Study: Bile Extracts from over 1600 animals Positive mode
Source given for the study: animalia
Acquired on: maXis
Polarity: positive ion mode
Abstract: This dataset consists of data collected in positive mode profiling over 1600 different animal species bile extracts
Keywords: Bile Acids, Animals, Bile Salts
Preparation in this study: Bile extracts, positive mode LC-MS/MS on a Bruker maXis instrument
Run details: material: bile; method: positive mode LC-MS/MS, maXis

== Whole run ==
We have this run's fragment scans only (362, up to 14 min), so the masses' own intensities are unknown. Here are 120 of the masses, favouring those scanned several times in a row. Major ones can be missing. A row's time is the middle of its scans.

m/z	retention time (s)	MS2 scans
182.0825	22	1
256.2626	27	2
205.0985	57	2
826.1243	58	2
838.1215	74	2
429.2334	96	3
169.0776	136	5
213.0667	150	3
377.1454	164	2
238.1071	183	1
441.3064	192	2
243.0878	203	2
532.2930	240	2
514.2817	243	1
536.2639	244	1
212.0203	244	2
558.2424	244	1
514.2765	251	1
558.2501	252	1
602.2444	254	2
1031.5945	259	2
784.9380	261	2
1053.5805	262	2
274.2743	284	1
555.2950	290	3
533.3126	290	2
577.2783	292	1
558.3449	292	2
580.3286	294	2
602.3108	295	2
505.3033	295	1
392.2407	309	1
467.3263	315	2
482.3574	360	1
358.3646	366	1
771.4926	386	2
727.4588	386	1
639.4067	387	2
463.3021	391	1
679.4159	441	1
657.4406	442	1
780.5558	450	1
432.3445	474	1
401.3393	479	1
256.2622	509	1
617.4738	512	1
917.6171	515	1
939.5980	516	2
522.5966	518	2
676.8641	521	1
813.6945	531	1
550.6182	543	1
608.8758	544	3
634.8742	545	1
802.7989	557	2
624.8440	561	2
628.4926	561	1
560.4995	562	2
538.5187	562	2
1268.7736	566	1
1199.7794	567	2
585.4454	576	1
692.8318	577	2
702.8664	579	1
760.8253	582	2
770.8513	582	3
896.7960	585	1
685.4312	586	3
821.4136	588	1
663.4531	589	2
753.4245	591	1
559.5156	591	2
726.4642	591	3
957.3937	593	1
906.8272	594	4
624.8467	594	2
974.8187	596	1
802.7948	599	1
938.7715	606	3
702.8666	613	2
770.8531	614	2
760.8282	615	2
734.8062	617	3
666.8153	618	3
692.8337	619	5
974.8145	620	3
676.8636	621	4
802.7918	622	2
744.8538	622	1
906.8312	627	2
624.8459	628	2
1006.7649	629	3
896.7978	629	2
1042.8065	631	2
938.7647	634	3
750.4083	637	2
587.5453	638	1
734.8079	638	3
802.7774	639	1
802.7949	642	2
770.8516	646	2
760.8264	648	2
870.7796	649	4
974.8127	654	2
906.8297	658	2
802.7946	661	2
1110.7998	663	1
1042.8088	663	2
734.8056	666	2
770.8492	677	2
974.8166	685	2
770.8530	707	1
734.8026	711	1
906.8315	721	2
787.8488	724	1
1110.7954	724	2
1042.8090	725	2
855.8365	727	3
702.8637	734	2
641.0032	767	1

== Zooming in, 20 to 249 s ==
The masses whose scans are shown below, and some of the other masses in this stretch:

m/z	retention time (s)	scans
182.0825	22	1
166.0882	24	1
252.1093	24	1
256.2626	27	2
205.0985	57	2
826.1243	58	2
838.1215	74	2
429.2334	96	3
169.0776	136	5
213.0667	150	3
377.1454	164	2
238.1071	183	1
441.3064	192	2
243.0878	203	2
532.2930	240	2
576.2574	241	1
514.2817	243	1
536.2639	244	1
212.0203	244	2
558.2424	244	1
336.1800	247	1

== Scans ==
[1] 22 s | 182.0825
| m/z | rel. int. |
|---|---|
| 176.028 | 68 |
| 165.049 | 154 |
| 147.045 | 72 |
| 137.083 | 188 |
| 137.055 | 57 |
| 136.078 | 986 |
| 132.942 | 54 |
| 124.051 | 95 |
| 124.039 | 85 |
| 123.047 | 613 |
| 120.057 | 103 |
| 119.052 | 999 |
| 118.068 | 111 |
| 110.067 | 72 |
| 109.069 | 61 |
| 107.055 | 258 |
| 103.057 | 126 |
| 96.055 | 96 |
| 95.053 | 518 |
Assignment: Tentative composition C9H12NO3+. This scan alone may not settle the call. Much of the strong signal is not assigned to this ion.

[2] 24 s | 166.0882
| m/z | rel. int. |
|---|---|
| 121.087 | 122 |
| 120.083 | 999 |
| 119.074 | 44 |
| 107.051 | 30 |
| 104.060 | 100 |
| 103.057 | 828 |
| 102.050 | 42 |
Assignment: Mass differences fit CH2O2 to 120.083. Formula candidates: C6H16NO2S+, score 0.53. Top candidate: [M+H]+ of C6H15NO2S. Assuming C6H16NO2S+: peaks explained: 120.083 C5H14NS+, 103.057 C5H11S+. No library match.

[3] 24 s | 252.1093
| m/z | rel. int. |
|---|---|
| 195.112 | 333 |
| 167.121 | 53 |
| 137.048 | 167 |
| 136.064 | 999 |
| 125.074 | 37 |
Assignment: Tentatively Deoxyadenosine, Nc1ncnc2c1ncn2C1CC(O)C(CO)O1 or a related isomer (C10H13N5O3, [M+H]+). Estimated probability 0.67.
Ranked candidates for C10H13N5O3 [M+H]+:
  0.41 Deoxyadenosine, Nc1ncnc2c1ncn2C1CC(O)C(CO)O1
  0.06 5'-deoxyadenosine, CC1OC(n2cnc3c(N)ncnc32)C(O)C1O
  0.05 cordycepin, Nc1ncnc2c1ncn2C1OC(CO)CC1O
  0.48 not listed

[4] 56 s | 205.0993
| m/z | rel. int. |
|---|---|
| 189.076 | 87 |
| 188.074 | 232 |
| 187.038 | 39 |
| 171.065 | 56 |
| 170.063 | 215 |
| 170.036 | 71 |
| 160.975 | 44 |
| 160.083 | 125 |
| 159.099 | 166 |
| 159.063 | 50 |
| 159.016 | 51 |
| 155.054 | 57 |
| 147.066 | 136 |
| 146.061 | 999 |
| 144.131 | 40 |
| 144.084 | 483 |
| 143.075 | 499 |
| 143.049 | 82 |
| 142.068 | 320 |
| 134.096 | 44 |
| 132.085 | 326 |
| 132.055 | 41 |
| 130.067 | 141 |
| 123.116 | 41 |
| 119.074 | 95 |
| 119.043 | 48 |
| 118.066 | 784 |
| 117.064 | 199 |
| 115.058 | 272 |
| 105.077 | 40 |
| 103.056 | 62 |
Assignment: Likely formula C11H12N2O2 ([M+H]+, ion C11H13N2O2+). Much of the strong signal is not assigned to this ion.

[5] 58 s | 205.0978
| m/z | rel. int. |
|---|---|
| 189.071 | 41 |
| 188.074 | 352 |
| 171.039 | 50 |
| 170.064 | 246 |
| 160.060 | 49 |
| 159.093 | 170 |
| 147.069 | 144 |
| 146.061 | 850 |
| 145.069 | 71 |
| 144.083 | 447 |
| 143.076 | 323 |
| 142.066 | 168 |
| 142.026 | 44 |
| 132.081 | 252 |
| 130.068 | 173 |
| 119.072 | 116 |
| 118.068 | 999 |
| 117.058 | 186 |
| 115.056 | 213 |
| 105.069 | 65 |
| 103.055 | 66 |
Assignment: Ion formula C11H13N2O2+; adduct and structure open. This scan alone may not settle the call.

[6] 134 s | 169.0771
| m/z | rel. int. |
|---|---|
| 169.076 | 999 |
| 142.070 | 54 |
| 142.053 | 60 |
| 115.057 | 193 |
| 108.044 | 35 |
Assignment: Ion formula C11H9N2+; adduct and structure open. This scan alone may not settle the call.

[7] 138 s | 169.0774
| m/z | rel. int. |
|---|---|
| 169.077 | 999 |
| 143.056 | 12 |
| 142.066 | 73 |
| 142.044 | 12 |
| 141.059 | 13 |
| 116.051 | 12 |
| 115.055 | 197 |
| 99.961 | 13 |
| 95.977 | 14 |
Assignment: Tentatively Norharman, c1ccc2c(c1)[nH]c1cnccc12 (C11H8N2, [M+H]+). Estimated probability 0.52.
Fragment ions:
  115.055 C9H7+
  142.066 C10H8N+
  169.077 C11H9N2+ precursor
Ranked candidates for C11H8N2 [M+H]+:
  0.52 Norharman, c1ccc2c(c1)[nH]c1cnccc12
  0.04 5-Carboline, c1ccc2c(c1)[nH]c1ccncc12
  0.44 not listed

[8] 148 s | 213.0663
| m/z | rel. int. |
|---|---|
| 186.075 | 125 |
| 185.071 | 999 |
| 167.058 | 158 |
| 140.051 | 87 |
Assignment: Likely formula C12H8N2O2 ([M+H]+, ion C12H9N2O2+). This scan alone may not settle the call. Estimated probability 0.80.
Fragment ions:
  167.058 C11H7N2+
  185.071 C11H9N2O+
Ranked candidates for C12H8N2O2 [M+H]+:
  0.11 9H-beta-carboline-3-carboxylic acid, O=C(O)c1cc2c3ccccc3nc-2c[nH]1
  0.04 9H-pyrido[3,4-b]indole-3-carboxylic acid, O=C(O)c1cc2c(cn1)[nH]c1ccccc12
  0.85 not listed

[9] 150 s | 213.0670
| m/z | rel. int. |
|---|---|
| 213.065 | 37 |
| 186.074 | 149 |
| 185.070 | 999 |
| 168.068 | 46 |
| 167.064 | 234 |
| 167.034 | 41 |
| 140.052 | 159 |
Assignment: Likely formula C12H8N2O2 ([M+H]+, ion C12H9N2O2+). This scan alone may not settle the call. Estimated probability 0.74.
Fragment ions:
  185.070 C11H9N2O+
  213.065 C12H9N2O2+ precursor
Ranked candidates for C12H8N2O2 [M+H]+:
  0.10 9H-beta-carboline-3-carboxylic acid, O=C(O)c1cc2c3ccccc3nc-2c[nH]1
  0.04 9H-pyrido[3,4-b]indole-3-carboxylic acid, O=C(O)c1cc2c(cn1)[nH]c1ccccc12
  0.86 not listed

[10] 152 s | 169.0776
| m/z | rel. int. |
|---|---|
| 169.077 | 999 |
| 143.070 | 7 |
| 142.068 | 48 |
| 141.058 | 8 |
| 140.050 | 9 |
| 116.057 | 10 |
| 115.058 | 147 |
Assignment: Mass differences fit HCN to 142.068. Formula candidates: C8H13N2S+, score 0.32. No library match.

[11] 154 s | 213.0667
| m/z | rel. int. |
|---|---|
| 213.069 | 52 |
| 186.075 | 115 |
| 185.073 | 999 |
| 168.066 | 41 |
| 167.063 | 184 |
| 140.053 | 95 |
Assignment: Tentative composition C12H9N2O2+. This scan alone may not settle the call.

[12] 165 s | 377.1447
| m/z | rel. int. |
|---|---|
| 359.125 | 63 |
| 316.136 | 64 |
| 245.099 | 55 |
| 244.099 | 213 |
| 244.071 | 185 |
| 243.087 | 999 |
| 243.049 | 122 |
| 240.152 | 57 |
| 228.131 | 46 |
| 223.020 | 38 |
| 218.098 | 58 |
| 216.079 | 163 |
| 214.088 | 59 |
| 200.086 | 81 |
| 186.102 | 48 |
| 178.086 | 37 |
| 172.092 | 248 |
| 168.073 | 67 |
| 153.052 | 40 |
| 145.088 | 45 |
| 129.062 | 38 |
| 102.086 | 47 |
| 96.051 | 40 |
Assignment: [M+H]+ of C17H20N4O6, probably Riboflavin, Cc1cc2nc3c(=O)[nH]c(=O)nc-3n(CC(O)C(O)C(O)CO)c2cc1C. Estimated probability 0.81. Likely class: Pteridines and derivatives.
Fragment ions:
  186.102 C11H12N3+
  200.086 C4H14N3O6+
  216.079 C16H10N+
  218.098 C16H12N+
  244.071 C12H10N3O3+
Ranked candidates for C17H20N4O6 [M+H]+:
  0.81 Riboflavin, Cc1cc2nc3c(=O)[nH]c(=O)nc-3n(CC(O)C(O)C(O)CO)c2cc1C
  0.06 Cc1cc2nc3[nH]c(=O)n(CC(O)C(O)C(O)CO)c(=O)c3nc2cc1C
  0.06 Cc1cc2nc(-c3nnco3)c(=O)n(CC(O)C(O)C(O)CO)c2cc1C
  0.07 not listed

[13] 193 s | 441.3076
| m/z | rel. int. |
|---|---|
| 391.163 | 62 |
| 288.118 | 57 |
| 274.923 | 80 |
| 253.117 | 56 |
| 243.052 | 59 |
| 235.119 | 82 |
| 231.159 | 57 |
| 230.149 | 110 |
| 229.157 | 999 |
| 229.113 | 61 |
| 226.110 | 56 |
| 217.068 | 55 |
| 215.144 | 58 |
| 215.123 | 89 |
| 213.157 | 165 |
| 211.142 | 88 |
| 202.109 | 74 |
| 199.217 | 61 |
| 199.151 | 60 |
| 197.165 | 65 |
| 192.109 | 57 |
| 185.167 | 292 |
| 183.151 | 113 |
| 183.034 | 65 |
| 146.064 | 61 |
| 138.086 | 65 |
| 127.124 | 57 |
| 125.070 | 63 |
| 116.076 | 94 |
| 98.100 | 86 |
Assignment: Likely formula C22H40N4O5 ([M+H]+, ion C22H41N4O5+). Estimated probability 0.76.
Fragment ions:
  125.070 C6H9N2O+
  127.124 C7H15N2+
  138.086 C3H12N3O3+
  197.165 C11H21N2O+
  199.217 C12H27N2+
  211.142 C6H19N4O4+
  215.144 C15H19O+
  229.157 C16H21O+
  230.149 C10H20N3O3+
  235.119 C11H15N4O2+
  253.117 C12H17N2O4+

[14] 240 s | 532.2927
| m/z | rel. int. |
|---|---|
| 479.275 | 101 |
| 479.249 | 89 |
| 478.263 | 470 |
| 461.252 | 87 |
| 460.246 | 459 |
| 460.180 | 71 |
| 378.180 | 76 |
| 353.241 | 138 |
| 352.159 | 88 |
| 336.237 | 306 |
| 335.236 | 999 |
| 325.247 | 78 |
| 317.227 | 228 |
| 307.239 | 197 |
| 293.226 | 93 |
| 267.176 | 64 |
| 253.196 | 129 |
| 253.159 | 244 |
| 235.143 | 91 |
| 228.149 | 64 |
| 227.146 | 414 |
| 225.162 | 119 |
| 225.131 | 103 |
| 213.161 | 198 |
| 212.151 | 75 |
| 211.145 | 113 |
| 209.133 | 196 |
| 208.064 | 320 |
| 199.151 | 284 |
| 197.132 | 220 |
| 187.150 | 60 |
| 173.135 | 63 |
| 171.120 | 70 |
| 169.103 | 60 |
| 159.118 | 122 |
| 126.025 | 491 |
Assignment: Tentative composition C26H46NO8S+. Estimated probability 0.59.
Fragment ions:
  159.118 C12H15+
  169.103 C10H17S+
  171.120 C10H19S+
  173.135 C10H21S+
  187.150 C11H23S+
  197.132 C15H17+
  199.151 C12H23S+
  208.064 C7H14NO4S+
  209.133 C16H17+
  225.162 C17H21+
  227.146 C13H23OS+
  253.159 C18H21O+
  307.239 C23H31+
  335.236 C24H31O+
  478.263 C26H40NO5S+
  479.249 C26H39O6S+

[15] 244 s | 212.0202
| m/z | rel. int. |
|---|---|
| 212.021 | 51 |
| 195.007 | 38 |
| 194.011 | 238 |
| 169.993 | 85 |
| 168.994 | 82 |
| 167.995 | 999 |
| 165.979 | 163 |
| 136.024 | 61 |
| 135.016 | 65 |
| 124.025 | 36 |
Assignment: [M+H]+ of C9H9NOS2, probably 2-(1,3-benzothiazol-2-ylsulfanyl)ethanol, OCCSc1nc2ccccc2s1. Estimated probability 0.73. Likely class: Benzothiazoles.
Fragment ions:
  165.979 C7H4NS2+
  167.995 C7H6NS2+
  194.011 C9H8NS2+
  212.021 C9H10NOS2+ precursor
Ranked candidates for C9H9NOS2 [M+H]+:
  0.73 2-(1,3-benzothiazol-2-ylsulfanyl)ethanol, OCCSc1nc2ccccc2s1
  0.03 1-(1,3-benzothiazol-2-ylsulfanyl)ethanol, CC(O)Sc1nc2ccccc2s1
  0.03 2-(2,1-benzothiazol-3-ylsulfanyl)ethanol, OCCSc1snc2ccccc12
  0.21 not listed

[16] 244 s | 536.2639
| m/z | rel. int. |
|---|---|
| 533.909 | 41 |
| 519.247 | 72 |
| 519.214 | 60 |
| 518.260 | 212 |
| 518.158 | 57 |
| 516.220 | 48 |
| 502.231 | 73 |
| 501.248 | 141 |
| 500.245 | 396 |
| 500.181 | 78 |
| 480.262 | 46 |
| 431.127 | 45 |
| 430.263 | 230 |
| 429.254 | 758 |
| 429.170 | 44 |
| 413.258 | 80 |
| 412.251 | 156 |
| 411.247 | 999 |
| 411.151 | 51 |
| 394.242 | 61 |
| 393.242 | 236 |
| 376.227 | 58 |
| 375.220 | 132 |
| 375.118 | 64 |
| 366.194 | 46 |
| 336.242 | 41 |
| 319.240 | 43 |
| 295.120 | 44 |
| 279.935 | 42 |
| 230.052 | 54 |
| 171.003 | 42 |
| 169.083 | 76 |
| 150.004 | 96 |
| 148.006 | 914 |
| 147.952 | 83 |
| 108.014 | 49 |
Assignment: Likely formula C26H43NO7S ([M+Na]+, ion C26H43NNaO7S+). Estimated probability 0.94. Likely class: Steroids and steroid derivatives.
Fragment ions:
  148.006 C4H6NO3S+
  150.004 C3H4NO6+
  169.083 C7H14NaO3+
  411.247 C24H36NaO4+
Ranked candidates for C26H43NO7S [M+Na]+:
  0.26 7-oxo-taurodeoxycholate, CC(CCC(=O)NCCS(=O)(=O)O)C1CCC2C3C(=O)CC4CC(O)CCC4(C)C3CC(O)C12C
  0.74 not listed

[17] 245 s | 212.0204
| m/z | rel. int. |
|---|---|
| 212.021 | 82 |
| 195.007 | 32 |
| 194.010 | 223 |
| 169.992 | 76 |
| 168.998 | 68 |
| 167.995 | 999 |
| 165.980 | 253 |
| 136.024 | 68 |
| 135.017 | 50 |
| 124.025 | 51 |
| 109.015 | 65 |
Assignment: Ion formula C9H10NOS2+; adduct and structure open. This scan alone may not settle the call. Much of the strong signal is not assigned to this ion.

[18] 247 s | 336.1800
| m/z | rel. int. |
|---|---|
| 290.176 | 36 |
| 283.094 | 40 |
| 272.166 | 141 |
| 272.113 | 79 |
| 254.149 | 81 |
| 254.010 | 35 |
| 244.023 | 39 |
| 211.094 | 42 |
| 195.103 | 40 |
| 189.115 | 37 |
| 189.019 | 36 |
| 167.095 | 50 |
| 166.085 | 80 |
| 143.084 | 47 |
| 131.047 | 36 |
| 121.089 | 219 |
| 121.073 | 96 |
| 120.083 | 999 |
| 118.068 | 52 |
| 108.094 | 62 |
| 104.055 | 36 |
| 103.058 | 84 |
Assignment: Likely formula C18H25NO5 ([M+H]+, ion C18H26NO5+). Much of the strong signal is not assigned to this ion.

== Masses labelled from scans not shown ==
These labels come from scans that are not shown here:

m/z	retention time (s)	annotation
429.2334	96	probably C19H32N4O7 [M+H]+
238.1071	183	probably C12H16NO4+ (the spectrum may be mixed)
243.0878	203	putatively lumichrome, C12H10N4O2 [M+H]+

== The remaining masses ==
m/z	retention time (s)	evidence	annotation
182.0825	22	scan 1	tentatively C9H12NO3+ (the spectrum may be mixed)
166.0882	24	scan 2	unlabelled
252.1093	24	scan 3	tentatively Deoxyadenosine or an isomer, C10H13N5O3 [M+H]+
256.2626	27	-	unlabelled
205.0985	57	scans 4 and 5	probably C11H12N2O2 [M+H]+ (the spectrum may be mixed)
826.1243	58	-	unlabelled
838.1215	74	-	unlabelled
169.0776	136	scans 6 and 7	tentatively Norharman, C11H8N2 [M+H]+
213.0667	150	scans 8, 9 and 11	probably C12H8N2O2 [M+H]+
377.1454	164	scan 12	likely Riboflavin, C17H20N4O6 [M+H]+
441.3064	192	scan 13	probably C22H40N4O5 [M+H]+
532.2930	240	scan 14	tentatively C26H46NO8S+
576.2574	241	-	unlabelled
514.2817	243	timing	probably [M+H]+ of the molecule that gives 536.2639 (C26H43NO7S)
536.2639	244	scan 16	probably C26H43NO7S [M+Na]+
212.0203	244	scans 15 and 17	likely 2-(1,3-benzothiazol-2-ylsulfanyl)ethanol, C9H9NOS2 [M+H]+, usually a lab contaminant
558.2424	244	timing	probably [M+2Na-H]+ of the molecule that gives 536.2639 (C26H43NO7S)
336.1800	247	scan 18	probably C18H25NO5 [M+H]+ (the spectrum may be mixed)

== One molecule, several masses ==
- At 244 s, 3 masses probably come from one molecule, C26H43NO7S: 536.2639 [M+Na]+, 514.2817 [M+H]+ and 558.2424 [M+2Na-H]+.